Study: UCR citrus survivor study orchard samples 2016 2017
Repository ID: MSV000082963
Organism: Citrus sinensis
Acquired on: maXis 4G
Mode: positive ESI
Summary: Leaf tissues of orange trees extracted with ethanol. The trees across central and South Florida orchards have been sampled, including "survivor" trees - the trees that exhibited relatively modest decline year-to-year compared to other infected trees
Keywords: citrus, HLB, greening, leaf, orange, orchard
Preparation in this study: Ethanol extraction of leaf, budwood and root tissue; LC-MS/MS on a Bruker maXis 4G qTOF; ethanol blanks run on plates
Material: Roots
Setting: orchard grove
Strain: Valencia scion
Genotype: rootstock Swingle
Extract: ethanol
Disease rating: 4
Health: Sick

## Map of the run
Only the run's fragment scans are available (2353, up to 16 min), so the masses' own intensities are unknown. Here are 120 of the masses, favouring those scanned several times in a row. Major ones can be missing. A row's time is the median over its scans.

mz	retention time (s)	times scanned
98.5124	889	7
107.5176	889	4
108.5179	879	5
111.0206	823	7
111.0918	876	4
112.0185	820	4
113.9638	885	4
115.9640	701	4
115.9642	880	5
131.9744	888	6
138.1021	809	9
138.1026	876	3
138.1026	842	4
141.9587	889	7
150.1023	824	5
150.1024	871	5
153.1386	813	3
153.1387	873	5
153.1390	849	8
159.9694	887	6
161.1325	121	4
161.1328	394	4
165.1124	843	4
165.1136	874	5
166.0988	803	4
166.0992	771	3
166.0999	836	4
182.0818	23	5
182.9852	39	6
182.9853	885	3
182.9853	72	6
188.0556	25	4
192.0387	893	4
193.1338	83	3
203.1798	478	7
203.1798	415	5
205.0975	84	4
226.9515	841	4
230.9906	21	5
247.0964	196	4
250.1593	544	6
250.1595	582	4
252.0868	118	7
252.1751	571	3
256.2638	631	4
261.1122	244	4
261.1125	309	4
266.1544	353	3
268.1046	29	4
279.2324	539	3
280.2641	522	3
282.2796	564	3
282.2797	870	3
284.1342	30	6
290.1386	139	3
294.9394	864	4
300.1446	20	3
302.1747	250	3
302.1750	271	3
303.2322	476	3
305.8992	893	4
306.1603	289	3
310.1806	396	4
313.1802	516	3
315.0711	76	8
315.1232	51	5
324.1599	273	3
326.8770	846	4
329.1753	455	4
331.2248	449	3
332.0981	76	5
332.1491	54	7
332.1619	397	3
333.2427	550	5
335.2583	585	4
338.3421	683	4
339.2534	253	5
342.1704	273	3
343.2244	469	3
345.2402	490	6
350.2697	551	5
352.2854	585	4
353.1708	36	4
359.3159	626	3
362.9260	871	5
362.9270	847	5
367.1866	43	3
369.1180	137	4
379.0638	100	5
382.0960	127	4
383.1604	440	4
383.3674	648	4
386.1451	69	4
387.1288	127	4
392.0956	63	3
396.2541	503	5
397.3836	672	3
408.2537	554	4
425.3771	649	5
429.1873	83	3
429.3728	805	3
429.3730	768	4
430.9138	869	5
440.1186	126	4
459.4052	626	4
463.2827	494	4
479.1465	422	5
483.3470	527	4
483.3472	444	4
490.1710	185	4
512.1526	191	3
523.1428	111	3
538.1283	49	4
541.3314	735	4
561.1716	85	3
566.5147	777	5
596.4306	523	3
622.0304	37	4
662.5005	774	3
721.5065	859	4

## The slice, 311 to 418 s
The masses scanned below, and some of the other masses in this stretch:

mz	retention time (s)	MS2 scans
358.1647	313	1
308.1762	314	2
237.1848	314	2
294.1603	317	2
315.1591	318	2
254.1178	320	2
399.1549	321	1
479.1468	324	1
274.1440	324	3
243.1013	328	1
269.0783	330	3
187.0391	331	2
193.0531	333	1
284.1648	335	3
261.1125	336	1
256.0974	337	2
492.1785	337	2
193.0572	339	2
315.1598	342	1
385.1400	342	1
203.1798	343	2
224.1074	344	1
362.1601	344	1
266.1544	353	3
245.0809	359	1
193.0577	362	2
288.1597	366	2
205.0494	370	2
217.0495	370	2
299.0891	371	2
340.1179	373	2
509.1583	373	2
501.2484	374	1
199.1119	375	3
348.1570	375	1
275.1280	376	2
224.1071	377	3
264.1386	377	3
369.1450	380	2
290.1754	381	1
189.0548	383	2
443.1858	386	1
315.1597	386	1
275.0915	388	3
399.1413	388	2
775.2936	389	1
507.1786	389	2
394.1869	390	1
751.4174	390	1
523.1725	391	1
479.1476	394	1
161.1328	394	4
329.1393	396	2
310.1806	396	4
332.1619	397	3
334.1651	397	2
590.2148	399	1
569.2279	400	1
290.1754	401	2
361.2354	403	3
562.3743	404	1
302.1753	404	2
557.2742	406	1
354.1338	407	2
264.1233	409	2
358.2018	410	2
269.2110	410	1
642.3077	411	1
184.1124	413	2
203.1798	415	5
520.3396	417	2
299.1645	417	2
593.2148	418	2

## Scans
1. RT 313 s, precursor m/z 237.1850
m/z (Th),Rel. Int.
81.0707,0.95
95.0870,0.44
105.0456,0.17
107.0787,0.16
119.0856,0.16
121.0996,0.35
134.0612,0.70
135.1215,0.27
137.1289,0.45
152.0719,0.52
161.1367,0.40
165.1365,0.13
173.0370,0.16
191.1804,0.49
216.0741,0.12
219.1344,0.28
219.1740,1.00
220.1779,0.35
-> The ion is C15H25O2+. This scan alone may not settle the call. Some main peaks are unassigned, so the spectrum may be mixed.

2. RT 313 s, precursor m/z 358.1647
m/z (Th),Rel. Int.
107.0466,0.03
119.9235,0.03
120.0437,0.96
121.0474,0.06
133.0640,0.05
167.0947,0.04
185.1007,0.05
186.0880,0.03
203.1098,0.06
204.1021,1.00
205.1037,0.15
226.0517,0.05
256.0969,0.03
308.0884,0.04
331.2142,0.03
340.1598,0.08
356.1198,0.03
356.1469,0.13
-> Ion formula probably C20H24NO5+. This scan alone may not settle the call. Estimated probability 0.89.
Peaks:
- m/z 120.0437 C7H6NO+
- m/z 133.0640 C9H9O+
- m/z 204.1021 C12H14NO2+

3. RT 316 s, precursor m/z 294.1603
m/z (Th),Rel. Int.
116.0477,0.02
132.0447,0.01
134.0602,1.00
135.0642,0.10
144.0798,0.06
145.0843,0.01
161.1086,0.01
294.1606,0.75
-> Likely N-[2-(1H-indol-3-yl)ethyl]-2-(methylamino)benzamide, CNc1ccccc1C(=O)NCCc1c[nH]c2ccccc12 (C18H19N3O, [M+H]+). Estimated probability 0.80. Likely class: Indoles and derivatives.
Peaks:
- m/z 134.0602 C8H8NO+
- m/z 294.1606 C18H20N3O+ (precursor)
Possible structures for C18H19N3O [M+H]+ (probability):
- N-[2-(1H-indol-3-yl)ethyl]-2-(methylamino)benzamide, CNc1ccccc1C(=O)NCCc1c[nH]c2ccccc12 (0.80)
- other (0.20)

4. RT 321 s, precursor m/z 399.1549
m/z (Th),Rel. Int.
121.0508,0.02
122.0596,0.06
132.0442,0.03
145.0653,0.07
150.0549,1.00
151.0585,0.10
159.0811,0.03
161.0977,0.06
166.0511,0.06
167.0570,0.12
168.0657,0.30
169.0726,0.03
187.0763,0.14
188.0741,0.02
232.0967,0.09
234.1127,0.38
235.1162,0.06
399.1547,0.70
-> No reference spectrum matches. No confident formula. By mass alone: 168.0657 C8H10NO3+, 167.0570 C6H7N4O2+.

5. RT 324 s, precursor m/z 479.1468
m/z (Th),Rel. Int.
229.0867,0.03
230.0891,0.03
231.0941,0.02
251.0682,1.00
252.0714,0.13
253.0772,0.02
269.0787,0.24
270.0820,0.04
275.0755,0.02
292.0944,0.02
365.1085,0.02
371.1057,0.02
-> The ion is C28H24NaO6+. Estimated probability 0.99. Likely class: Coumarins and derivatives.
Peaks:
- m/z 251.0682 C14H12NaO3+
- m/z 269.0787 C14H14NaO4+

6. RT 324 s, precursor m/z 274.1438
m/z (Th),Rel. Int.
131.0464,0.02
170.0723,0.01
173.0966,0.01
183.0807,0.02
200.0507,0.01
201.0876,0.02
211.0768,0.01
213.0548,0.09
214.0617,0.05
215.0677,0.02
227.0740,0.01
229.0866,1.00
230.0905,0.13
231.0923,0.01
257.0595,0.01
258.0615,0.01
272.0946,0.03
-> The ion is C16H20NO3+. Estimated probability 0.93.
Peaks:
- m/z 229.0866 C14H13O3+ (loss of C2H7N)

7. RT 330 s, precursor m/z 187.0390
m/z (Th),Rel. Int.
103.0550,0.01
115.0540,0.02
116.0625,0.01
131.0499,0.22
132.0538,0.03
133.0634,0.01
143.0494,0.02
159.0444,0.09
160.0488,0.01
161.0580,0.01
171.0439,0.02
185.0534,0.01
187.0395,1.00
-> Ion C11H7O3+, likely [M+H]+ of C11H6O3; structure open. Estimated probability 0.96. Likely class: Coumarins and derivatives.
Peaks:
- m/z 115.0540 C9H7+ (loss of C2O3)
- m/z 131.0499 C9H7O+ (loss of C2O2)
- m/z 143.0494 C10H7O+ (loss of CO2)
- m/z 159.0444 C10H7O2+ (loss of CO)
- m/z 187.0395 C11H7O3+ (precursor)

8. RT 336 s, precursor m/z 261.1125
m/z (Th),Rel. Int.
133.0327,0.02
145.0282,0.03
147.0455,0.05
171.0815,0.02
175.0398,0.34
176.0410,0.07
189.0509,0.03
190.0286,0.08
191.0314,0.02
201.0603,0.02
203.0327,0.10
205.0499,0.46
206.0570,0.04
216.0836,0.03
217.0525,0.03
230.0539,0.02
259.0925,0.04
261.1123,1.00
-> Ion C15H17O4+, likely [M+H]+ of C15H16O4; structure open. This scan alone may not settle the call. Estimated probability 0.76.
Peaks:
- m/z 145.0282 C9H5O2+
- m/z 175.0398 C10H7O3+ (loss of C5H10O)
- m/z 205.0499 C11H9O4+ (loss of C4H8)
- m/z 261.1123 C15H17O4+ (precursor)
Possible structures for C15H16O4 [M+H]+ (probability):
- 5-hydroxy-7-methoxy-6-(3-methylbut-2-enyl)chromen-2-one, COc1cc2oc(=O)ccc2c(O)c1CC=C(C)C (0.12)
- Kanzonol Q, COc1c2c(cc3oc(=O)ccc13)OC(C)(C)CC2 (0.03)
- other (0.85)

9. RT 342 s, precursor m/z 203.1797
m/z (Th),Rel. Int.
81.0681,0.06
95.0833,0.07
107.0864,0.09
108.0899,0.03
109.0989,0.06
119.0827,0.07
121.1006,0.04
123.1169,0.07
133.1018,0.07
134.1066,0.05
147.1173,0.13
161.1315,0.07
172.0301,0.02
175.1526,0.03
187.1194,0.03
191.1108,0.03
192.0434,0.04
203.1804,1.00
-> The ion is C15H23+. This scan alone may not settle the call.

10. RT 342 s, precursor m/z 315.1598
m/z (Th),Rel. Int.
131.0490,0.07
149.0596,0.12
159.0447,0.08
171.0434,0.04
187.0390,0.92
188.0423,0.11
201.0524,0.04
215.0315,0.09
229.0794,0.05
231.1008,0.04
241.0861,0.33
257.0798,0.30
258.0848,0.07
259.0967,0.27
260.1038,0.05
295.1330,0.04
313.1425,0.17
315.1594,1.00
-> Ion C19H23O4+, likely [M+H]+ of C19H22O4; structure open. Estimated probability 0.94. Likely class: Coumarins and derivatives.
Peaks:
- m/z 131.0490 C9H7O+
- m/z 149.0596 C9H9O2+
- m/z 159.0447 C10H7O2+
- m/z 171.0434 C11H7O2+
- m/z 187.0390 C11H7O3+
- m/z 241.0861 C15H13O3+ (loss of C4H10O)
- m/z 259.0967 C15H15O4+ (loss of C4H8)
- m/z 315.1594 C19H23O4+ (precursor)

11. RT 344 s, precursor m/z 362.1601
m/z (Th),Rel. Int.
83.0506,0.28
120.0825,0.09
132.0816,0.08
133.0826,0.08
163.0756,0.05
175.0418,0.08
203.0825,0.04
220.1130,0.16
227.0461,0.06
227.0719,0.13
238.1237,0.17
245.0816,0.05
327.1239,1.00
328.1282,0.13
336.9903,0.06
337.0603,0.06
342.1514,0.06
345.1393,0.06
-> Ion C19H24NO6+, likely [M+NH4]+ of C19H20O6; structure open. Estimated probability 0.81.
Peaks:
- m/z 163.0756 C10H11O2+
- m/z 220.1130 C16H14N+
- m/z 238.1237 C16H16NO+
- m/z 245.0816 C14H13O4+
- m/z 327.1239 C19H19O5+ (loss of H2O + NH3)

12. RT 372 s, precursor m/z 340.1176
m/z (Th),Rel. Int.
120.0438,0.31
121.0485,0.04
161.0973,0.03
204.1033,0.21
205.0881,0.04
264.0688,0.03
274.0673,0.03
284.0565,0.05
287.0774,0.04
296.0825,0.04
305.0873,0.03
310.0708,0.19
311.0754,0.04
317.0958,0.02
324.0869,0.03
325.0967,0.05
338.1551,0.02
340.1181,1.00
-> Ion formula probably C19H18NO5+. This scan alone may not settle the call. Estimated probability 0.86.
Peaks:
- m/z 120.0438 C7H6NO+
- m/z 205.0881 C15H11N+•
- m/z 284.0565 C15H10NO5+ (loss of C4H8)
- m/z 310.0708 C17H12NO5+ (loss of C2H6)
- m/z 324.0869 C18H14NO5+ (loss of CH4)
- m/z 340.1181 C19H18NO5+ (precursor)
Possible structures for C19H17NO5 [M+H]+ (probability):
- Citracridone III, Cn1c2c(O)c(O)ccc2c(=O)c2c(O)cc3c(c21)C=CC(C)(C)O3 (0.16)
- COc1c(O)ccc2c(=O)c3c(O)cc4c(c3[nH]c12)C=CC(C)(C)O4 (0.07)
- COC1=CC(=O)c2cc3c4c(cc(O)c(OC)c4c2C1=O)CCN3C (0.05)
- other (0.72)

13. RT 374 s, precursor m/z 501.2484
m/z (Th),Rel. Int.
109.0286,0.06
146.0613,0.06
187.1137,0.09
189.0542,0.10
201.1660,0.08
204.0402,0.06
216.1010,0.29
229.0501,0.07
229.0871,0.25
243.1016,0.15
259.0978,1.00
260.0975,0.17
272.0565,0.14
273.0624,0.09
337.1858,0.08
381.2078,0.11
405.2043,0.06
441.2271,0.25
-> Ion formula probably C28H37O8+.

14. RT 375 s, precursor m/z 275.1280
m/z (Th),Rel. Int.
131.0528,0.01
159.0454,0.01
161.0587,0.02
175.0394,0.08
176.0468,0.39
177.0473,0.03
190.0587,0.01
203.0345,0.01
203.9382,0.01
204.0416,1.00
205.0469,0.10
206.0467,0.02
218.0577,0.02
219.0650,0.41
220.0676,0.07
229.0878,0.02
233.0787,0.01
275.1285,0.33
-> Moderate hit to O-Methylcedrelopsin, COc1cc2ccc(=O)oc2c(CC=C(C)C)c1OC; C16H18O4 as [M+H]+. The formula is firmer than the structure. (Phenylpropanoids and polyketides > Coumarins and derivatives).
Peaks:
- m/z 176.0468 C10H8O3+•
- m/z 204.0416 C11H8O4+•
- m/z 219.0650 C12H11O4+ (loss of C4H8)
- m/z 275.1285 C16H19O4+ (precursor)

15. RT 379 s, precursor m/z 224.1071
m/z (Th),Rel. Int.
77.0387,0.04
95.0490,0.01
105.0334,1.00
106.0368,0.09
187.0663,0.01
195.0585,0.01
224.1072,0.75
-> The ion is C15H14NO+. Estimated probability 1.00.
Peaks:
- m/z 105.0334 C7H5O+
- m/z 224.1072 C15H14NO+ (precursor)

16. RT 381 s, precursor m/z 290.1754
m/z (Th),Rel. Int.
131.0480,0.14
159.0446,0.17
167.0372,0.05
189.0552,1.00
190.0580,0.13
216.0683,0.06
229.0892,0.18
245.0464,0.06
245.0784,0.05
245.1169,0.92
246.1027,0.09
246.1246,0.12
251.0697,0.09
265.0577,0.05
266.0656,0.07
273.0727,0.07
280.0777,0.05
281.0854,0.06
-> The ion is C17H24NO3+. Estimated probability 0.98.
Peaks:
- m/z 159.0446 C10H7O2+
- m/z 189.0552 C11H9O3+
- m/z 245.1169 C15H17O3+ (loss of C2H7N)
- m/z 246.1246 C15H18O3+•

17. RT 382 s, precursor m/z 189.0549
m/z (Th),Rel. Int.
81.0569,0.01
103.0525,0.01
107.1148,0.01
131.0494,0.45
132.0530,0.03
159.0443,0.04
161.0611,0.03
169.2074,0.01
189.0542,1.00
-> The ion is C11H9O3+. Estimated probability 1.00.
Peaks:
- m/z 131.0494 C9H7O+ (loss of C2H2O2)
- m/z 159.0443 C10H7O2+ (loss of CH2O)
- m/z 189.0542 C11H9O3+ (precursor)
Possible structures for C11H10O4 [M+H-H2O]+ (probability):
- 8-(hydroxymethyl)-7-methoxy-2H-chromen-2-one, COc1ccc2ccc(=O)oc2c1CO (0.11)
- other (0.89)

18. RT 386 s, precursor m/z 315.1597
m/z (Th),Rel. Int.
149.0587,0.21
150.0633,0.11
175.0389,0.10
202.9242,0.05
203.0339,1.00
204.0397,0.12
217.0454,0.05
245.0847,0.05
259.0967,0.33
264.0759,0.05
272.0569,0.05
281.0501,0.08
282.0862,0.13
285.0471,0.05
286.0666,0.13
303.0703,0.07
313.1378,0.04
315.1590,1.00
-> Ion C19H23O4+, likely [M+H]+ of C19H22O4; structure open. Estimated probability 0.92.
Peaks:
- m/z 175.0389 C10H7O3+
- m/z 203.0339 C11H7O4+
- m/z 259.0967 C15H15O4+ (loss of C4H8)
- m/z 315.1590 C19H23O4+ (precursor)
Possible structures (probability):
- Eriosemation, CC(C)=CCc1c(O)c(CC=C(C)C)c2occc(=O)c2c1O as [M+H]+ (0.29)
- 6,8-dihydroxy-5,7-bis(3-methylbut-2-enyl)chromen-4-one, CC(C)=CCc1c(O)c(CC=C(C)C)c2c(=O)ccoc2c1O as [M+H]+ (0.07)
- 6,7-dihydroxy-5,8-bis(3-methylbut-2-enyl)chromen-2-one, CC(C)=CCc1c(O)c(O)c(CC=C(C)C)c2oc(=O)ccc12 as [M+H]+ (0.07)
- CC(C)=CCc1c(O)c(CCC(C)(C)O)c(O)c2c(=O)ccoc12 as [M+H-H2O]+ (0.05)
- other (0.52)

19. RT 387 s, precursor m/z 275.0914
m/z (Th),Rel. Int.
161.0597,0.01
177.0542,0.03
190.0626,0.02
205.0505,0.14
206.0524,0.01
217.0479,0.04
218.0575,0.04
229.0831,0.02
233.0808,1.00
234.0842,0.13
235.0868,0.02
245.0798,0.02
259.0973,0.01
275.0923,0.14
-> The ion is C15H15O5+. Estimated probability 1.00.
Peaks:
- m/z 205.0505 C11H9O4+ (loss of C4H6O)
- m/z 233.0808 C13H13O4+ (loss of C2H2O)
- m/z 275.0923 C15H15O5+ (precursor)

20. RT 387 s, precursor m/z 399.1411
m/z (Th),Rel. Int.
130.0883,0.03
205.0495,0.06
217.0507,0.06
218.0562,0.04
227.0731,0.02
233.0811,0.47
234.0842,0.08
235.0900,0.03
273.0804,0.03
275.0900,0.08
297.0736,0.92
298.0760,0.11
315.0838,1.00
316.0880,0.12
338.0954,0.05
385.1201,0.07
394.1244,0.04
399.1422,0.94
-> Ion C20H24NaO7+, likely [M+Na]+ of C20H24O7; structure open. Estimated probability 0.97. Likely class: Coumarins and derivatives.
Peaks:
- m/z 205.0495 C11H9O4+
- m/z 217.0507 C12H9O4+
- m/z 233.0811 C13H13O4+
- m/z 275.0900 C13H16NaO5+
- m/z 297.0736 C15H14NaO5+
- m/z 315.0838 C15H16NaO6+ (loss of C5H8O)
- m/z 399.1422 C20H24NaO7+ (precursor)

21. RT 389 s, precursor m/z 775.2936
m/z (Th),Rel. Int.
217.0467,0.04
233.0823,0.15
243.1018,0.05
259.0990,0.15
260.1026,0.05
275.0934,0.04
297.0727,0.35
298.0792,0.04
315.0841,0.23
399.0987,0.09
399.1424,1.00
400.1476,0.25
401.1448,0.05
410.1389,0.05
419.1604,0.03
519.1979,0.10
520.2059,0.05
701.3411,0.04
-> Elutes with scan 20, and the two masses fit one molecule, C20H24O7, as [M+Na]+ there and [2M+Na]+ here. So this ion is probably C40H48NaO14+.
Peaks:
- m/z 243.1018 C15H15O3+
- m/z 315.0841 C15H16NaO6+
- m/z 399.1424 C20H24NaO7+

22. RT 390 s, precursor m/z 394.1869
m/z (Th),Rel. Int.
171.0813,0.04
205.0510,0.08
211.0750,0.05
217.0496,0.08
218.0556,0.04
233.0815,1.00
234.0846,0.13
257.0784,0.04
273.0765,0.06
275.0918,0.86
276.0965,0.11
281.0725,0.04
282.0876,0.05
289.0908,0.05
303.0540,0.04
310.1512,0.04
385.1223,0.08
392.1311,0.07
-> Elutes with scan 20, and together they fit one molecule, C20H24O7, as [M+Na]+ there and [M+NH4]+ here. So this ion is probably C20H28NO7+.
Peaks:
- m/z 211.0750 C14H11O2+
- m/z 217.0496 C12H9O4+
- m/z 233.0815 C13H13O4+
- m/z 275.0918 C15H15O5+

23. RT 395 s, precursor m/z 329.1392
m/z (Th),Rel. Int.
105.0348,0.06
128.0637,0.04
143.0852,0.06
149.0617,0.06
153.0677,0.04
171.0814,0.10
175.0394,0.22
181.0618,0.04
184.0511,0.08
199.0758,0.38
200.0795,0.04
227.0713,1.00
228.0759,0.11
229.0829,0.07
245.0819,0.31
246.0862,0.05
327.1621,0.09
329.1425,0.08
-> The ion is C19H21O5+. Estimated probability 1.00. Likely class: Coumarins and derivatives.
Peaks:
- m/z 143.0852 C11H11+
- m/z 171.0814 C12H11O+
- m/z 175.0394 C10H7O3+
- m/z 199.0758 C13H11O2+
- m/z 227.0713 C14H11O3+
- m/z 245.0819 C14H13O4+ (loss of C5H8O)
- m/z 329.1425 C19H21O5+ (precursor)
Possible structures for C19H22O6 [M+H-H2O]+ (probability):
- CC(C)CC(=O)OC1C(O)c2c(ccc3ccc(=O)oc23)OC1(C)C (0.08)
- CC(C)CC(=O)OC1c2c(ccc3ccc(=O)oc23)OC(C)(C)C1O (0.05)
- other (0.87)

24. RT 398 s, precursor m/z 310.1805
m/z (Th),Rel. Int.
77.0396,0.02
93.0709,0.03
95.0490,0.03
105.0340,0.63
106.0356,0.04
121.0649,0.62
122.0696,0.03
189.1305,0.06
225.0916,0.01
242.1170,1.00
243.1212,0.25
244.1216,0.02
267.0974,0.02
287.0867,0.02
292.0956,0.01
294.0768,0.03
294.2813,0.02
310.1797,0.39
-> The ion is C20H24NO2+. Estimated probability 1.00. Likely class: Benzene and substituted derivatives.
Peaks:
- m/z 105.0340 C7H5O+
- m/z 121.0649 C8H9O+
- m/z 242.1170 C15H16NO2+ (loss of C5H8)
- m/z 310.1797 C20H24NO2+ (precursor)

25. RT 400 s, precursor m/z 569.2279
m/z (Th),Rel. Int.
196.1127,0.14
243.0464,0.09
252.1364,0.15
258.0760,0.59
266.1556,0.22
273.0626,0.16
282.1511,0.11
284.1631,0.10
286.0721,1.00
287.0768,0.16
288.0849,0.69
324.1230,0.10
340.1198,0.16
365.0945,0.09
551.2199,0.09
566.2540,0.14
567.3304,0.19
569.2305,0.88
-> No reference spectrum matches. Candidate ion formulas, none certain: C25H37N4O9S+, score 0.24.

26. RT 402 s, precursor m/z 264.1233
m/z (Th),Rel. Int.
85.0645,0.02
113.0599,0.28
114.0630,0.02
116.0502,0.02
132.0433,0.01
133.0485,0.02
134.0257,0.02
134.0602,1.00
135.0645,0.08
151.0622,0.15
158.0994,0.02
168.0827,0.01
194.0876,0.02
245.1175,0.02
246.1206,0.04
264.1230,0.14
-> Ion C14H18NO4+, likely [M+H]+ of C14H17NO4; structure open. Estimated probability 0.99. Likely class: Benzene and substituted derivatives.
Peaks:
- m/z 113.0599 C6H9O2+
- m/z 134.0602 C8H8NO+
- m/z 151.0622 C8H9NO2+•
- m/z 264.1230 C14H18NO4+ (precursor)

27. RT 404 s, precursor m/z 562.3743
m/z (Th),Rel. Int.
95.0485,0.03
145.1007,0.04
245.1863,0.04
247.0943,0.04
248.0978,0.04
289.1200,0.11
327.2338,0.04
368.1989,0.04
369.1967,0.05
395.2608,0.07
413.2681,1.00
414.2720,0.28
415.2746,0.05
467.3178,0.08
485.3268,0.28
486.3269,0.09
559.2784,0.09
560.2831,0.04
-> Ion C32H52NO7+, likely [M+NH4]+ of C32H48O7; structure open. Estimated probability 0.92.
Peaks:
- m/z 413.2681 C26H37O4+
- m/z 485.3268 C30H45O5+ (loss of C2H7NO2)

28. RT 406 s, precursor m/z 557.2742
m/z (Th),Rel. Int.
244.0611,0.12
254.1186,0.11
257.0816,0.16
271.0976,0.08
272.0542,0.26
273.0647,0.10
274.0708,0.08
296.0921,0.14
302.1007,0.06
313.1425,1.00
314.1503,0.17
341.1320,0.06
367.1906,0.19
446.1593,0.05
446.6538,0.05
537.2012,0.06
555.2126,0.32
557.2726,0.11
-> The ion is C31H41O9+. This scan alone may not settle the call.

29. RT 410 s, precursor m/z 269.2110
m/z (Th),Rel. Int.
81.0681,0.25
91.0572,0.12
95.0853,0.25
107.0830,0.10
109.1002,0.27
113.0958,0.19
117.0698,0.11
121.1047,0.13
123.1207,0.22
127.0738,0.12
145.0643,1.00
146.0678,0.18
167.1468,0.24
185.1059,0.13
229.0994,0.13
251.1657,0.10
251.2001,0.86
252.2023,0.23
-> The ion is C16H29O3+.

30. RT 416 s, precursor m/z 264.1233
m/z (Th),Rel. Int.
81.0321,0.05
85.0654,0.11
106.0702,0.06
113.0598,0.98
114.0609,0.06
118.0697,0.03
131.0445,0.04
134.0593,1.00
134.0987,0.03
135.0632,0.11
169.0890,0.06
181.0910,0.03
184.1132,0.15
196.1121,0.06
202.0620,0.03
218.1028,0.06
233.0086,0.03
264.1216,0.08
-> Ion C14H18NO4+, likely [M+H]+ of C14H17NO4; structure open. This scan alone may not settle the call. Estimated probability 0.82.
Peaks:
- m/z 85.0654 C5H9O+
- m/z 113.0598 C6H9O2+
- m/z 134.0593 C8H8NO+
- m/z 184.1132 C13H14N+ (loss of CH4O4)
- m/z 264.1216 C14H18NO4+ (precursor)

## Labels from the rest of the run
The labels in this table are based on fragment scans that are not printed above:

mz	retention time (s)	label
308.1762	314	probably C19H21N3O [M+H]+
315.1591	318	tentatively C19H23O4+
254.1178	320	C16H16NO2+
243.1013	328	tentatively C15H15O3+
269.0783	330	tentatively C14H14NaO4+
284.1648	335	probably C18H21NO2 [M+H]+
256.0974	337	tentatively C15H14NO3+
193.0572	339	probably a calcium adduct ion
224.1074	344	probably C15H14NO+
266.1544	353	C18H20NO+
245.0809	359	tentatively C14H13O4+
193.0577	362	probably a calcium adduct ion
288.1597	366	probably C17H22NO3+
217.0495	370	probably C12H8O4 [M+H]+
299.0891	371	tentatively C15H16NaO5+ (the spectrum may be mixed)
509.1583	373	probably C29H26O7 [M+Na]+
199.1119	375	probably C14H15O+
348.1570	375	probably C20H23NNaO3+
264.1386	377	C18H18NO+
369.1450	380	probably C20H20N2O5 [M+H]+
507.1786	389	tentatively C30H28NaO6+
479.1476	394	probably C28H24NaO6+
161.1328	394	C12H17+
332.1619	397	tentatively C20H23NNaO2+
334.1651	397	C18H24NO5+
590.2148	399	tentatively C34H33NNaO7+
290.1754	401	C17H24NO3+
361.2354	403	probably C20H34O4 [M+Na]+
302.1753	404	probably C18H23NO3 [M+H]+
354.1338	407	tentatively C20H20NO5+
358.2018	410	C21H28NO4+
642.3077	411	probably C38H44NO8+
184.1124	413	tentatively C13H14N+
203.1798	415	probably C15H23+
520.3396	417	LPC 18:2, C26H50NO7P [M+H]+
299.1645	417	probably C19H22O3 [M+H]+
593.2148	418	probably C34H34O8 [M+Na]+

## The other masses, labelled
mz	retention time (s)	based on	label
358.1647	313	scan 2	tentatively C20H24NO5+
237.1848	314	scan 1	probably C15H25O2+ (the spectrum may be mixed)
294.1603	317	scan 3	likely N-[2-(1H-indol-3-yl)ethyl]-2-(methylamino)benzamide, C18H19N3O [M+H]+
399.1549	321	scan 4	no label
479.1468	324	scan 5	C28H24NaO6+
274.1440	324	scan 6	C16H20NO3+
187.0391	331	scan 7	probably C11H6O3 [M+H]+
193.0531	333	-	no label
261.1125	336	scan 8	probably C15H16O4 [M+H]+
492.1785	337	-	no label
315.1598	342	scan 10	probably C19H22O4 [M+H]+
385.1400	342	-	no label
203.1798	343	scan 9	probably C15H23+
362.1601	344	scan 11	probably C19H20O6 [M+NH4]+
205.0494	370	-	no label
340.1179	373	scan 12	tentatively C19H18NO5+
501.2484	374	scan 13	tentatively C28H37O8+
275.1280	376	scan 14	tentatively O-Methylcedrelopsin or an isomer, C16H18O4 [M+H]+
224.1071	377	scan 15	C15H14NO+
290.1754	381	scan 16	C17H24NO3+
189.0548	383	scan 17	C11H9O3+
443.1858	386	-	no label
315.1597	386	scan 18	probably C19H22O4 [M+H]+
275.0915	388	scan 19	C15H15O5+
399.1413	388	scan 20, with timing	probably [M+Na]+ of the molecule that gives 394.1869 (C20H24O7)
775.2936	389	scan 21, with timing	probably [2M+Na]+ of the molecule that gives 394.1869 (C20H24O7)
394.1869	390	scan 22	probably C20H24O7 [M+NH4]+
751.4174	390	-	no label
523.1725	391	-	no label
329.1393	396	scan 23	C19H21O5+
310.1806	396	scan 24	C20H24NO2+
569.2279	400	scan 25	no label
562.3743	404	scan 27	probably C32H48O7 [M+NH4]+
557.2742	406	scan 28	probably C31H41O9+
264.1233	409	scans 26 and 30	probably C14H17NO4 [M+H]+
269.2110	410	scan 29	probably C16H29O3+

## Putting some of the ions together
- At 390 s, 3 masses probably come from one molecule, C20H24O7: 394.1869 [M+NH4]+, 399.1413 [M+Na]+ and 775.2936 [2M+Na]+.